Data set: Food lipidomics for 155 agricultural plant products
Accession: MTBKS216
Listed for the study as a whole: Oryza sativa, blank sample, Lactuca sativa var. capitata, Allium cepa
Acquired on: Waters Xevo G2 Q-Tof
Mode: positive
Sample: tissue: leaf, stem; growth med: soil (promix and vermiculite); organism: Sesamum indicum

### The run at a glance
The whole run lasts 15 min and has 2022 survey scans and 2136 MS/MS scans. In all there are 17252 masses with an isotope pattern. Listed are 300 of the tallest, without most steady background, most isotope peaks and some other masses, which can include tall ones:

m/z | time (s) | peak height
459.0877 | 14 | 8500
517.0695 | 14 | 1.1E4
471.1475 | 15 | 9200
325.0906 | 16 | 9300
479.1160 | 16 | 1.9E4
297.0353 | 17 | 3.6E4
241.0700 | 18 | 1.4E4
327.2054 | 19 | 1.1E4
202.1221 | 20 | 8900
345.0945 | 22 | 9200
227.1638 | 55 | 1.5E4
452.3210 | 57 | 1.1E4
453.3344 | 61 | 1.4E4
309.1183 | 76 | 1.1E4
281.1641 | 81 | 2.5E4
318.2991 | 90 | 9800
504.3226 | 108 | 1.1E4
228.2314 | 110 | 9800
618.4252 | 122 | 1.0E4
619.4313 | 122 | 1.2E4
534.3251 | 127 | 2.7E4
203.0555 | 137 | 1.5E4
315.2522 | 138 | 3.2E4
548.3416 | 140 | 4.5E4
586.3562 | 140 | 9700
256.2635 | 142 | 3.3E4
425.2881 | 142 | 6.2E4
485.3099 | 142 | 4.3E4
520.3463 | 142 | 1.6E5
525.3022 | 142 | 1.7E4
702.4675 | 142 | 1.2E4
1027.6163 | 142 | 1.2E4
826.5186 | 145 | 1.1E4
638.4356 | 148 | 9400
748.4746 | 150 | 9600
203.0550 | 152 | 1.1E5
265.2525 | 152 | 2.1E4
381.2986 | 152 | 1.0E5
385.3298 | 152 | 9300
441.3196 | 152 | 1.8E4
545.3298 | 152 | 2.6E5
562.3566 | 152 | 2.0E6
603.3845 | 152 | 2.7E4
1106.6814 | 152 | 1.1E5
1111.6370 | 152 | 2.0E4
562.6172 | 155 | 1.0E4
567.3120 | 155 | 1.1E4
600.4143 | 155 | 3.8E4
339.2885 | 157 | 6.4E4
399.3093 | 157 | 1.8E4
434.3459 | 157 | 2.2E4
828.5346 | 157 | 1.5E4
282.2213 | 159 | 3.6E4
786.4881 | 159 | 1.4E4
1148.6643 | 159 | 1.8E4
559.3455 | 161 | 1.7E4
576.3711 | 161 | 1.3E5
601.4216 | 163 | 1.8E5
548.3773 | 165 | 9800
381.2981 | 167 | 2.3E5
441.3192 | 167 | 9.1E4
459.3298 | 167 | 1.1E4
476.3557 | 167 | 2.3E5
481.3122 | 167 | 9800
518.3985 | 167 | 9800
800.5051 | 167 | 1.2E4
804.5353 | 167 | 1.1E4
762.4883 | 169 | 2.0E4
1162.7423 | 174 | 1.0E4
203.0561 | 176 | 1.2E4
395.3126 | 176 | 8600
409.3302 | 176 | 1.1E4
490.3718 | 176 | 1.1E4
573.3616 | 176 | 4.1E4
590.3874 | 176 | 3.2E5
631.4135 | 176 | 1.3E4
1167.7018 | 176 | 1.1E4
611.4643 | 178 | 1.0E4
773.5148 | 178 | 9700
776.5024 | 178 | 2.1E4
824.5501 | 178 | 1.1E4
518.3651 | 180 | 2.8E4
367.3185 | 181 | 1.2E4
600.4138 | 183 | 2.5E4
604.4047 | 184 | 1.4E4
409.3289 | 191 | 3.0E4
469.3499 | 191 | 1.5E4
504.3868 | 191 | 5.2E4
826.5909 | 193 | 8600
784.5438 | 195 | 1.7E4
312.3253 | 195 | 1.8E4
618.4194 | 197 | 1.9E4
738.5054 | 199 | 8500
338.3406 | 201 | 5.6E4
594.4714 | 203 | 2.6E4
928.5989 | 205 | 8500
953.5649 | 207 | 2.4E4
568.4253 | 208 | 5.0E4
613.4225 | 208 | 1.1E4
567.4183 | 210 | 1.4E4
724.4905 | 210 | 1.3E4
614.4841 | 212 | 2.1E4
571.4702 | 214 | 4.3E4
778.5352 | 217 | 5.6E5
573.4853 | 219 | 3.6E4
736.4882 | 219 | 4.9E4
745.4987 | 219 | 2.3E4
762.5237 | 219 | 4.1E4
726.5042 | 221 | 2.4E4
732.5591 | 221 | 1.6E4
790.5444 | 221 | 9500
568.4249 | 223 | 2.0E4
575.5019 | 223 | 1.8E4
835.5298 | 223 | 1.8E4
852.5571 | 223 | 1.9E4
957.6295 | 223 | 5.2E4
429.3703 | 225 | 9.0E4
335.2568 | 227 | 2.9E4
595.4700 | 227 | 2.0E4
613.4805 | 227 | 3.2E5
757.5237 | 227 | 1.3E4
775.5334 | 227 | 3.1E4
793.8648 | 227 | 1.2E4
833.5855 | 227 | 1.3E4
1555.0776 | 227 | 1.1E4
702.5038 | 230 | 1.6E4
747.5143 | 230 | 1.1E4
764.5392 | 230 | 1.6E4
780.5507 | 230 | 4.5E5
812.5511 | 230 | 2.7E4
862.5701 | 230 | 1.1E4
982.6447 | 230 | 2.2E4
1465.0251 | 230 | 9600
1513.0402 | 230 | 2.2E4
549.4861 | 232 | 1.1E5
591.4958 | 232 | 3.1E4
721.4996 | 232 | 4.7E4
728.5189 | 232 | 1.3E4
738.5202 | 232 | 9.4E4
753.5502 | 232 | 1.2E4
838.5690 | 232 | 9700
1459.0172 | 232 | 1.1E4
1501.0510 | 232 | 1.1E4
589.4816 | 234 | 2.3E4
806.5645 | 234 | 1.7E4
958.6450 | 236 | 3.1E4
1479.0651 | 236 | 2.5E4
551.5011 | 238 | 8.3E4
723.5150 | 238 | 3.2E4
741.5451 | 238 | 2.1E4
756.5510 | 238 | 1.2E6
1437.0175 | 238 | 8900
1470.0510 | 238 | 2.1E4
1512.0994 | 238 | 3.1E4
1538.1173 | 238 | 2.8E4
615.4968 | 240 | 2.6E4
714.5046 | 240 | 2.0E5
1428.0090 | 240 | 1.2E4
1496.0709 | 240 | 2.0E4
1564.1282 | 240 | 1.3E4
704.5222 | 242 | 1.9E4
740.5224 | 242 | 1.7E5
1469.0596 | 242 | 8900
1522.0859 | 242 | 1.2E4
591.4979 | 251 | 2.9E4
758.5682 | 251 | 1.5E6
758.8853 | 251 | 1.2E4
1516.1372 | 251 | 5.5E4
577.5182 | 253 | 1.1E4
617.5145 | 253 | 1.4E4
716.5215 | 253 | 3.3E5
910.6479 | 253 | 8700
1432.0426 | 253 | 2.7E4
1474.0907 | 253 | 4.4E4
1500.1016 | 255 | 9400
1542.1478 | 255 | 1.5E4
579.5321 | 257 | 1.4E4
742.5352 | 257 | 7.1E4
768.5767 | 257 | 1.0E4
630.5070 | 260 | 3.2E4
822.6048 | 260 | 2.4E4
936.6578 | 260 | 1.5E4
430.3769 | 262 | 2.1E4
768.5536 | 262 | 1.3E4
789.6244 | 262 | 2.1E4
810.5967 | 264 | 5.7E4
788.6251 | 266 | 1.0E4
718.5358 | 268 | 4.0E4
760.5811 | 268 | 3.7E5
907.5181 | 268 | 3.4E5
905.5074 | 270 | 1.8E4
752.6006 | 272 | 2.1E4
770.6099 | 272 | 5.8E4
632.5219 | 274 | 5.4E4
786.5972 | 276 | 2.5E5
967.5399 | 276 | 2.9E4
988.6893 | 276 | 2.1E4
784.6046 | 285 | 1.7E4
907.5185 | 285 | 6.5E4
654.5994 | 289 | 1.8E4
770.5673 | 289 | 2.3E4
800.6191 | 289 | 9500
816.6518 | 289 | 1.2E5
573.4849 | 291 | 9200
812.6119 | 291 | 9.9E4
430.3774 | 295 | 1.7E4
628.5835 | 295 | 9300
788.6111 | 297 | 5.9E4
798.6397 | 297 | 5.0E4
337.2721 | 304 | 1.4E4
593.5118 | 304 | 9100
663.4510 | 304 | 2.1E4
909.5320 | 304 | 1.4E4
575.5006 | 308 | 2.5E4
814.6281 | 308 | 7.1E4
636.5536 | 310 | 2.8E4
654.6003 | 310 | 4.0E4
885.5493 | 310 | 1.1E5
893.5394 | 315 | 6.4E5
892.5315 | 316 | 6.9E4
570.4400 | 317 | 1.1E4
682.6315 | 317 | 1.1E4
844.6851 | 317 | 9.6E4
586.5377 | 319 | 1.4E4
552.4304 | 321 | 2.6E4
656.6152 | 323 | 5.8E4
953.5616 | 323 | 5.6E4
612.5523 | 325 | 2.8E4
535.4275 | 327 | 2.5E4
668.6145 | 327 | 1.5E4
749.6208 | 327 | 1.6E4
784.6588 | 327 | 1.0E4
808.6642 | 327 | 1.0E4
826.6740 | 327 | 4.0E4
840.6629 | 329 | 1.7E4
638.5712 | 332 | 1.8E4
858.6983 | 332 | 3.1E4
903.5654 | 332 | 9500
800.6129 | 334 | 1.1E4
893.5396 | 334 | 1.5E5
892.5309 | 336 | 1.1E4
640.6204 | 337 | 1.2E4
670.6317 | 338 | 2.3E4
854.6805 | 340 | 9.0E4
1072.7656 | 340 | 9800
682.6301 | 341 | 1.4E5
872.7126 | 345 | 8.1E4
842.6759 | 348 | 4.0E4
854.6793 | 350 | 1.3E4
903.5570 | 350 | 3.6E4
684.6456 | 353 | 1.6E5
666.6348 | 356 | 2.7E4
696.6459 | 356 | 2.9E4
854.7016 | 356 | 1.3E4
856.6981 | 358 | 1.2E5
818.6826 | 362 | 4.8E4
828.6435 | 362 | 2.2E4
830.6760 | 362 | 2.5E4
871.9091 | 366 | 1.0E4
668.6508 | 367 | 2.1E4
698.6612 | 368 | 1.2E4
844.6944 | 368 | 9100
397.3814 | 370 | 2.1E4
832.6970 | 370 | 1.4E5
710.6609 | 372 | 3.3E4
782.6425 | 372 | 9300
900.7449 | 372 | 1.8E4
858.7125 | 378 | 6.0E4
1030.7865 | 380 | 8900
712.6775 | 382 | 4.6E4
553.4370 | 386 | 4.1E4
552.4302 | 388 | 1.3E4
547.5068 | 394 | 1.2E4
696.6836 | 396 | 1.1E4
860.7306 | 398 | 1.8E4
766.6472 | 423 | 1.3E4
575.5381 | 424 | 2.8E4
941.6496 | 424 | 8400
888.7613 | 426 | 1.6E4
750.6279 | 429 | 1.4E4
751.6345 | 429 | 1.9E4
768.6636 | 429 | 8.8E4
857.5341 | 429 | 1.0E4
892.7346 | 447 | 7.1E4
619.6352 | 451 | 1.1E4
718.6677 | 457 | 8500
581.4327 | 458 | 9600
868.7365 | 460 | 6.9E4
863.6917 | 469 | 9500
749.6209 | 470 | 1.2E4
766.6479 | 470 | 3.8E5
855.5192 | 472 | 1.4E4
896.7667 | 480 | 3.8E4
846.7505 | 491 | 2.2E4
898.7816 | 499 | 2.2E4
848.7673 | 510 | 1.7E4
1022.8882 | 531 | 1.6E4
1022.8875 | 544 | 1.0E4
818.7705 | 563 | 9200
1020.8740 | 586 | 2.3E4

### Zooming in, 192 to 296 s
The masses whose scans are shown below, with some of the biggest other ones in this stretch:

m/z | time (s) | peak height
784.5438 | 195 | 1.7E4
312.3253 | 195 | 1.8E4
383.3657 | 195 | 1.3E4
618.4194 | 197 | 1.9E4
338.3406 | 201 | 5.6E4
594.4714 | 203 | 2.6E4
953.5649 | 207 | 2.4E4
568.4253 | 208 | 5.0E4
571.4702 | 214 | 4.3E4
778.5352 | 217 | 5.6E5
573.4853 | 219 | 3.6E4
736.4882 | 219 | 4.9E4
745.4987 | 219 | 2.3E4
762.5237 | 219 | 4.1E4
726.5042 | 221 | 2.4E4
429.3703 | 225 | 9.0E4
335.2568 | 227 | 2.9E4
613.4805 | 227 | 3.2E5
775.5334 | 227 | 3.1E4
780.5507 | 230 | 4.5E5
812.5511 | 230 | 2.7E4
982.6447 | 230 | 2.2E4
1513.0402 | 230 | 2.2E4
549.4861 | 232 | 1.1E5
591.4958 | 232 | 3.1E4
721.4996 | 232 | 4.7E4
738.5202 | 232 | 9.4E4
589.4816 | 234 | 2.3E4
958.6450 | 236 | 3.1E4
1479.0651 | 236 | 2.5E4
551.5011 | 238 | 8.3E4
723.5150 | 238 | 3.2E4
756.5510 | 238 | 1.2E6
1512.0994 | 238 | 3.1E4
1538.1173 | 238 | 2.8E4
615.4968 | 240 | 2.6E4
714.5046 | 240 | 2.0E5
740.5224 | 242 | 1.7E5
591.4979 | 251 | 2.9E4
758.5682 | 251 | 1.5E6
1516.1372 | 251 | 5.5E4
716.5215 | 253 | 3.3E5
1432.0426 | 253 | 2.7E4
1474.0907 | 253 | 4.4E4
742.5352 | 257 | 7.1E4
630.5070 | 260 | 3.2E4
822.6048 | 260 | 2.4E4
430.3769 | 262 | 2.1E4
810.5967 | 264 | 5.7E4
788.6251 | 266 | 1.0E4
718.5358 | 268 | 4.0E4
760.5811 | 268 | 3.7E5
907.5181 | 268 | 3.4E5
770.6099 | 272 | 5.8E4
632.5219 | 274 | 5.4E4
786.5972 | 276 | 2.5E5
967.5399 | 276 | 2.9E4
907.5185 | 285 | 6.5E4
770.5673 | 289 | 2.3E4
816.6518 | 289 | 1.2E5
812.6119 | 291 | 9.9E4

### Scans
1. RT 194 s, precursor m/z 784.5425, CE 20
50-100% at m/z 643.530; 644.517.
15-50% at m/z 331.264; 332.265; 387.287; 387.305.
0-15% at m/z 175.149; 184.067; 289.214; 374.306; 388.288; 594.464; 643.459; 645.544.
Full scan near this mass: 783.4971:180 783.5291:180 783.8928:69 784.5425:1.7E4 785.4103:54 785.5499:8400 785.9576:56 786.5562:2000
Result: A weak lead: PE 38:4;O, C43H78NO9P, [M+H]+. This scan alone may not settle the call.
Peak formulas, by exact mass:
  175.149 = C13H19+
  289.214 = C19H29O2+
  331.264 = C22H35O2+
  374.306 = C24H40NO2+
  387.287 = C25H39O3+
  643.530 = C41H71O5+

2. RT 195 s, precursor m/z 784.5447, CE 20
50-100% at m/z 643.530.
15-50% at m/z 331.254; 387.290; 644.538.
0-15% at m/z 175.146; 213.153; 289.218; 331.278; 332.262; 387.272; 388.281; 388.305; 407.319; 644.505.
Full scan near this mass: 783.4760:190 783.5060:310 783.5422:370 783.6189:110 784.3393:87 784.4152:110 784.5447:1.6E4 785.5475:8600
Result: Ion C43H79NO9P+, likely [M+H]+ of C43H78NO9P; structure open.
Peak formulas, by exact mass:
  289.218 = C19H29O2+
  387.290 = C25H39O3+
  643.530 = C41H71O5+
  644.538 = C37H75NO5P+

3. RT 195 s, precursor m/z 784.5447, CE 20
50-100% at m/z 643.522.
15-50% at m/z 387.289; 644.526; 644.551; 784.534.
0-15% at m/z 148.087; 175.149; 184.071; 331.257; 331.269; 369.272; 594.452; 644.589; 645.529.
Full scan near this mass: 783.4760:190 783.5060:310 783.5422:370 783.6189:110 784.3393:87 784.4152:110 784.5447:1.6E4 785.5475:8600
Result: Tentative composition C43H79NO9P+.
Peak formulas, by exact mass:
  175.149 = C13H19+
  184.071 = C5H15NO4P+
  387.289 = C25H39O3+
  643.522 = C41H72O3P+

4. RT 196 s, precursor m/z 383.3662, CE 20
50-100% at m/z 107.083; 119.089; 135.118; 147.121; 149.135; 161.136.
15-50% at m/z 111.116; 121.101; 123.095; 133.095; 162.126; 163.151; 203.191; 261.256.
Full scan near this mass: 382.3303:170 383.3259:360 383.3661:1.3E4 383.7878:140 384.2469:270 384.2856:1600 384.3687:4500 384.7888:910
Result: Tentative composition C28H47+. Some main peaks are unassigned, so the spectrum may be mixed.

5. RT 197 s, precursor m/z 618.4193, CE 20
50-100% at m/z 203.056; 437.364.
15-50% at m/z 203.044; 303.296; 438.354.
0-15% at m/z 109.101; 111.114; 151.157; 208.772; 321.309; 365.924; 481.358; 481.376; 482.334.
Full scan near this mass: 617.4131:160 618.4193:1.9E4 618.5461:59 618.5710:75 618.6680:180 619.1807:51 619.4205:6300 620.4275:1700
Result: Neutral losses: C6H12O6 to 438.354.

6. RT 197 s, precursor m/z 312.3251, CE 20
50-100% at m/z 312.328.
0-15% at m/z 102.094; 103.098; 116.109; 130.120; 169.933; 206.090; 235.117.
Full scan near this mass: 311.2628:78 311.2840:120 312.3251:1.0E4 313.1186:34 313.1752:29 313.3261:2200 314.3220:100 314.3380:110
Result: Tentative composition C20H42NO+. This scan alone may not settle the call.

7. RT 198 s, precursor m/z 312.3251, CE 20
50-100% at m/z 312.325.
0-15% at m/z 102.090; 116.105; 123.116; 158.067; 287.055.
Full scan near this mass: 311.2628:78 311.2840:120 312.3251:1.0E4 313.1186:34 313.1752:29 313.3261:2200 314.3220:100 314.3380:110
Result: Tentative composition C20H42NO+. This scan alone may not settle the call.

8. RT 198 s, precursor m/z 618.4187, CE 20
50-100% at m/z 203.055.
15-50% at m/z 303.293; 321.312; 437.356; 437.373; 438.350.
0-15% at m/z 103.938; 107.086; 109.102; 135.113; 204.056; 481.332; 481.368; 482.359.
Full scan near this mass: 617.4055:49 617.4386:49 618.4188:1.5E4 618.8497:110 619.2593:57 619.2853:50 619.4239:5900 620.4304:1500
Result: Small ions: 109.102 C8H13+.

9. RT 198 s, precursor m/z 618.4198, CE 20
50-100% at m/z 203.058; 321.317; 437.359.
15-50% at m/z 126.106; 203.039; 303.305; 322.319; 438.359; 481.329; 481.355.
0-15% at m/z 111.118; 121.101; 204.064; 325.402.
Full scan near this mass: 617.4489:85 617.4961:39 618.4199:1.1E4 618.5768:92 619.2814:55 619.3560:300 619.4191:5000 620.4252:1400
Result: Small ions: 111.118 C8H15+.

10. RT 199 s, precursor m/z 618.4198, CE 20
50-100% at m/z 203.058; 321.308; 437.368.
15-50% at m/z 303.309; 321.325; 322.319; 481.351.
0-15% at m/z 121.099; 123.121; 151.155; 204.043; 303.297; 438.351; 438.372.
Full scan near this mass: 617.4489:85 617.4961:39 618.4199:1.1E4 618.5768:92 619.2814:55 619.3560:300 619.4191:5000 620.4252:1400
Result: Unknown.

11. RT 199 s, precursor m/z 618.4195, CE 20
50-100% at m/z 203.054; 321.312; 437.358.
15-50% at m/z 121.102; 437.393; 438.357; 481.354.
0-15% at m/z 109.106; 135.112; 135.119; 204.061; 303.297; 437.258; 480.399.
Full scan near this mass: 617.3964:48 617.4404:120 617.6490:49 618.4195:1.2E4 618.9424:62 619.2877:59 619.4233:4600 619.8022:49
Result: Neutral losses: C6H12O6 to 438.357. Small ions: 135.112 C5H15N2O2+, 121.102 C9H13+.

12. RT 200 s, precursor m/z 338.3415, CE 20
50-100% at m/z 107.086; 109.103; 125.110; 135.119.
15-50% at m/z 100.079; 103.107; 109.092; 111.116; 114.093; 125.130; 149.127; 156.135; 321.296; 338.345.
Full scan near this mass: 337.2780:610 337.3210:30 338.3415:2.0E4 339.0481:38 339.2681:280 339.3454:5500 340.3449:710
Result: Tentative composition C22H44NO+. Some main peaks are unassigned, so the spectrum may be mixed.

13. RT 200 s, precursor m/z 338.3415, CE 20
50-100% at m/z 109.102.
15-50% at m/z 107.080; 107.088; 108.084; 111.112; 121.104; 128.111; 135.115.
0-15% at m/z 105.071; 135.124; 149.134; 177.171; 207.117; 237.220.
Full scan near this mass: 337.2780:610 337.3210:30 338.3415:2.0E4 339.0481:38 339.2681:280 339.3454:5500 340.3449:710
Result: The ion is C22H44NO+. This scan alone may not settle the call. Some main peaks are unassigned, so the spectrum may be mixed.

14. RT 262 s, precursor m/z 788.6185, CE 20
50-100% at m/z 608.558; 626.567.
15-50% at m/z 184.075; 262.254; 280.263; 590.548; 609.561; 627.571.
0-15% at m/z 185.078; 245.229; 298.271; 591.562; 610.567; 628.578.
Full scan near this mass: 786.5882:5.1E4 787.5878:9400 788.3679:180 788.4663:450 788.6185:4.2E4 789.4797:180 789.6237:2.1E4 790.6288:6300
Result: A weak lead: HexCer 38:1;O4, C44H85NO10, [M+H]+. This scan alone may not settle the call.
Peak formulas, by exact mass:
  184.075 = C12H10NO+
  245.229 = C18H29+
  262.254 = C18H32N+
  280.263 = C18H34NO+
  298.271 = C18H36NO2+
  590.548 = C38H72NO3+
  608.558 = C38H74NO4+
  626.567 = C38H76NO5+

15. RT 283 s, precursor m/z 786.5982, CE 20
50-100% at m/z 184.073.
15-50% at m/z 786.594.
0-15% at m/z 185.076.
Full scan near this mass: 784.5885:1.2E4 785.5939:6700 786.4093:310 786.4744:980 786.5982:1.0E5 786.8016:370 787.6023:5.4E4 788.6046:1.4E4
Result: Level 3: PC 36:2 | C44H84NO8P | [M+H]+.
Peak formulas, by exact mass:
  184.073 = C5H15NO4P+
  786.594 = C44H85NO8P+ precursor

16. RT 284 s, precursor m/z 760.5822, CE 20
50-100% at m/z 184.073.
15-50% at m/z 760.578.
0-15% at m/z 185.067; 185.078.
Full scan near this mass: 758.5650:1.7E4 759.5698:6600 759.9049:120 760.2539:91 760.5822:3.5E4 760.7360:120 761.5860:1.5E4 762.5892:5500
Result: Ion C42H83NO8P+, likely [M+H]+ of C42H82NO8P; structure open. Likely class: Glycerophospholipids.
Peak formulas, by exact mass:
  184.073 = C5H15NO4P+
  760.578 = C42H83NO8P+ precursor

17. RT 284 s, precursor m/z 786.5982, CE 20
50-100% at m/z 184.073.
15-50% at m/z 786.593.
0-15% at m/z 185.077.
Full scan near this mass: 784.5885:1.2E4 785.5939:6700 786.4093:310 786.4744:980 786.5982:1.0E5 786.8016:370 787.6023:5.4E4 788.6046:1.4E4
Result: The ion is C44H85NO8P+. Likely class: Glycerophospholipids.
Peak formulas, by exact mass:
  184.073 = C5H15NO4P+
  786.593 = C44H85NO8P+ precursor

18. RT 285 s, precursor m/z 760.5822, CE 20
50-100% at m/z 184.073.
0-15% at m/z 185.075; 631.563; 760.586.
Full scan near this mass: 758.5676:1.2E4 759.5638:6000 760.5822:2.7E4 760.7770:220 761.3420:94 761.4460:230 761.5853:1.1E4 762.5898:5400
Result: Lipid: PC 34:1 (C42H82NO8P, [M+H]+).
Peak formulas, by exact mass:
  184.073 = C5H15NO4P+
  760.586 = C42H83NO8P+ precursor

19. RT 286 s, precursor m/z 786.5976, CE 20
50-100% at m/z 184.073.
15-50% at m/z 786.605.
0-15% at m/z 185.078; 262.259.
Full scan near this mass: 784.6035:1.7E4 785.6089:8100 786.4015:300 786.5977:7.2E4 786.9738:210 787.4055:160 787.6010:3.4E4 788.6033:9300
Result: Level 3: PC 36:2 | C44H84NO8P | [M+H]+. Sum composition; the individual chains are not resolved.
Peak formulas, by exact mass:
  184.073 = C5H15NO4P+
  786.605 = C44H85NO8P+ precursor

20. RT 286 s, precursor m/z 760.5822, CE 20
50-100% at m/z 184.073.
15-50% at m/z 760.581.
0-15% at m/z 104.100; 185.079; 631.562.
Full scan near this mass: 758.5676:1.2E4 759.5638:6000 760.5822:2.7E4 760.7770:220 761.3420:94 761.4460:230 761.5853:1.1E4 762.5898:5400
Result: Fragments are those of a phosphatidylcholine. Mass fits PC 34:1, C42H82NO8P, as [M+H]+.
Peak formulas, by exact mass:
  184.073 = C5H15NO4P+
  760.581 = C42H83NO8P+ precursor

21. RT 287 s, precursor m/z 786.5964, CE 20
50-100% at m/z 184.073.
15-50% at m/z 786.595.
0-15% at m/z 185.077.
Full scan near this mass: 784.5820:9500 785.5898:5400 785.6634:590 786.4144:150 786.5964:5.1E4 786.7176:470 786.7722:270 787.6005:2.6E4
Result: The ion is C44H85NO8P+. Likely class: Glycerophospholipids.
Peak formulas, by exact mass:
  184.073 = C5H15NO4P+
  786.595 = C44H85NO8P+ precursor

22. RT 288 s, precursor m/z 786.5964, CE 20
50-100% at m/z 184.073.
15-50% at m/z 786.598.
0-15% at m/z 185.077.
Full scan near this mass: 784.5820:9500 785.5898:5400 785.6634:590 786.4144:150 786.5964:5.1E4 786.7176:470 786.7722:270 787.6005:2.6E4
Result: The ion is C44H85NO8P+. Likely class: Glycerophospholipids.
Peak formulas, by exact mass:
  184.073 = C5H15NO4P+
  786.598 = C44H85NO8P+ precursor

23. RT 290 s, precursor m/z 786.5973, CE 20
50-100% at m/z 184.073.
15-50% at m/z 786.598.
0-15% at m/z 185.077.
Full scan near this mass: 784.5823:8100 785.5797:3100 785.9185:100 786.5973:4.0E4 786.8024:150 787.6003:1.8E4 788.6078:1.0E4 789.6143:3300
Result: The ion is C44H85NO8P+. Likely class: Glycerophospholipids. This scan alone may not settle the call.
Peak formulas, by exact mass:
  184.073 = C5H15NO4P+
  786.598 = C44H85NO8P+ precursor

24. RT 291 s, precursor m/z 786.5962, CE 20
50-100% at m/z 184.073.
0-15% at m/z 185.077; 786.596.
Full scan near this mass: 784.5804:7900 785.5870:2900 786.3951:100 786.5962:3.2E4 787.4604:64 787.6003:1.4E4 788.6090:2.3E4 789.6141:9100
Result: The ion is C44H85NO8P+. Likely class: Glycerophospholipids.
Peak formulas, by exact mass:
  184.073 = C5H15NO4P+
  786.596 = C44H85NO8P+ precursor

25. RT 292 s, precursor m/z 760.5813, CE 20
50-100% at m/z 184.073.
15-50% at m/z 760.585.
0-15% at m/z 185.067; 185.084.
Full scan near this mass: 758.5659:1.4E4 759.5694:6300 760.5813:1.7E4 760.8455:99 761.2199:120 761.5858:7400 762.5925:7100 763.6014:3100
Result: Level 3: PC 34:1 | C42H82NO8P | [M+H]+.
Peak formulas, by exact mass:
  184.073 = C5H15NO4P+
  760.585 = C42H83NO8P+ precursor

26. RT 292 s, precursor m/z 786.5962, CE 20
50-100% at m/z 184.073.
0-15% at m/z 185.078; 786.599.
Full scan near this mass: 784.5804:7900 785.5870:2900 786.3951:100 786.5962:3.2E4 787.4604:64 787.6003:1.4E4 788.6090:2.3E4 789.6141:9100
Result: Tentative composition C44H85NO8P+.
Peak formulas, by exact mass:
  184.073 = C5H15NO4P+
  786.599 = C44H85NO8P+ precursor

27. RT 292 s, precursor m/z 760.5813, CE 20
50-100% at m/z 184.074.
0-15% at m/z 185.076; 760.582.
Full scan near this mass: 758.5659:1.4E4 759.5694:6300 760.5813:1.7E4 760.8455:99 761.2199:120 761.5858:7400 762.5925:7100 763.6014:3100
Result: Ion C42H83NO8P+, likely [M+H]+ of C42H82NO8P; structure open. Likely class: Glycerophospholipids.

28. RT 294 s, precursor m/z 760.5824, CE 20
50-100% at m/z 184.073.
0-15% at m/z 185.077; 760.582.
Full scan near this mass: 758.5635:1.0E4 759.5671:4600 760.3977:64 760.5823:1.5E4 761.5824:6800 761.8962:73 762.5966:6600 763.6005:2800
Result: Likely the lipid PC 34:1 (C42H82NO8P, [M+H]+).
Peak formulas, by exact mass:
  184.073 = C5H15NO4P+
  760.582 = C42H83NO8P+ precursor

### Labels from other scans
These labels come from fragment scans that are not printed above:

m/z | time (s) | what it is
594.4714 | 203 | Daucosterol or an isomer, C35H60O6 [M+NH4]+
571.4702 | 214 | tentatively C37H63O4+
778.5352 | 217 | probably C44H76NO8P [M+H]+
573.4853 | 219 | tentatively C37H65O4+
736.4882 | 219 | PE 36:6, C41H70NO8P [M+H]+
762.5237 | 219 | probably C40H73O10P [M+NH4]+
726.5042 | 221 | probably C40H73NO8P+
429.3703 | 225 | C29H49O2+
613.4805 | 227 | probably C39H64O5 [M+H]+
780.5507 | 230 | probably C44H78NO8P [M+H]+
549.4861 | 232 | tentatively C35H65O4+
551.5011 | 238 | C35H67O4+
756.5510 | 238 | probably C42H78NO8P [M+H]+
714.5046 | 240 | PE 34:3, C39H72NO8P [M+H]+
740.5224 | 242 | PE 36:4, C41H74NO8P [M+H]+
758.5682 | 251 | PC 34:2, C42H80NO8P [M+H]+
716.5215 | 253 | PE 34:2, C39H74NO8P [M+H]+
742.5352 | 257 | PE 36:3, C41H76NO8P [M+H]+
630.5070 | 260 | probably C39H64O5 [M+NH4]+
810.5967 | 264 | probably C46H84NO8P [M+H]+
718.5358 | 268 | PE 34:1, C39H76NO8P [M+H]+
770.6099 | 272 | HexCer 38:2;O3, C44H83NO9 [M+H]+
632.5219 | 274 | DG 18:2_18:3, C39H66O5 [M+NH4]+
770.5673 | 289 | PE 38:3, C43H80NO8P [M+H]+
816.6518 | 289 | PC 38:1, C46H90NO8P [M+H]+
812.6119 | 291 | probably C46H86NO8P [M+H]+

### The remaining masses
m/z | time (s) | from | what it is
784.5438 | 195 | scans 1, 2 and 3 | tentatively PE 38:4;O, C43H78NO9P [M+H]+
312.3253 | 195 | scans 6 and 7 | tentatively C20H42NO+
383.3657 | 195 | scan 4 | tentatively C28H47+ (the spectrum may be mixed)
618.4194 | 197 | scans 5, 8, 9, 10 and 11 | unlabelled
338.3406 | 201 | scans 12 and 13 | tentatively C22H44NO+ (the spectrum may be mixed)
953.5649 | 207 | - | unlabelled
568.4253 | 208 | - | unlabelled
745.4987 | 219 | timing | probably [M+H]+ of the molecule that gives 762.5237 (C40H73O10P)
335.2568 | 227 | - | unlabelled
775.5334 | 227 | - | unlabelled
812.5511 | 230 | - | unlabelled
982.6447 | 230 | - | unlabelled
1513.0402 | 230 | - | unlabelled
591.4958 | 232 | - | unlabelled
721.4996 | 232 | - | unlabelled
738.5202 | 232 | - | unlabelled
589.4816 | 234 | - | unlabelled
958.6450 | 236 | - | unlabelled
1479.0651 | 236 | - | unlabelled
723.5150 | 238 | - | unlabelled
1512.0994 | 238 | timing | probably [2M+H]+ of the molecule that gives 756.5510 (C42H78NO8P)
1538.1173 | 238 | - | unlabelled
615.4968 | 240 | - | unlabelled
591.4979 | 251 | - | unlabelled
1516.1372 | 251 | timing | probably [2M+H]+ of the molecule that gives 758.5682 (PC 34:2)
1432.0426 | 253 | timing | probably [2M+H]+ of the molecule that gives 716.5215 (PE 34:2)
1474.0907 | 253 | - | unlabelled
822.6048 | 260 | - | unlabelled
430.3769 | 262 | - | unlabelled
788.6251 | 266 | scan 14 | tentatively HexCer 38:1;O4, C44H85NO10 [M+H]+
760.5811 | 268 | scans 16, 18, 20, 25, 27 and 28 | PC 34:1, C42H82NO8P [M+H]+
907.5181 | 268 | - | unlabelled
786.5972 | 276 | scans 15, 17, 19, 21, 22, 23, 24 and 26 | PC 36:2, C44H84NO8P [M+H]+
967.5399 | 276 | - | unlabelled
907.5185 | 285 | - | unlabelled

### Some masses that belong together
- At 219 s, 2 masses probably come from one molecule, C40H73O10P: 762.5237 [M+NH4]+ and 745.4987 [M+H]+.
- At 238 s, 2 masses probably come from one molecule, C42H78NO8P: 756.5510 [M+H]+ and 1512.0994 [2M+H]+.
- At 251 s, 2 masses probably come from one molecule, PC 34:2 (C42H80NO8P): 758.5682 [M+H]+ and 1516.1372 [2M+H]+.
- At 253 s, 2 masses probably come from one molecule, PE 34:2 (C39H74NO8P): 716.5215 [M+H]+ and 1432.0426 [2M+H]+.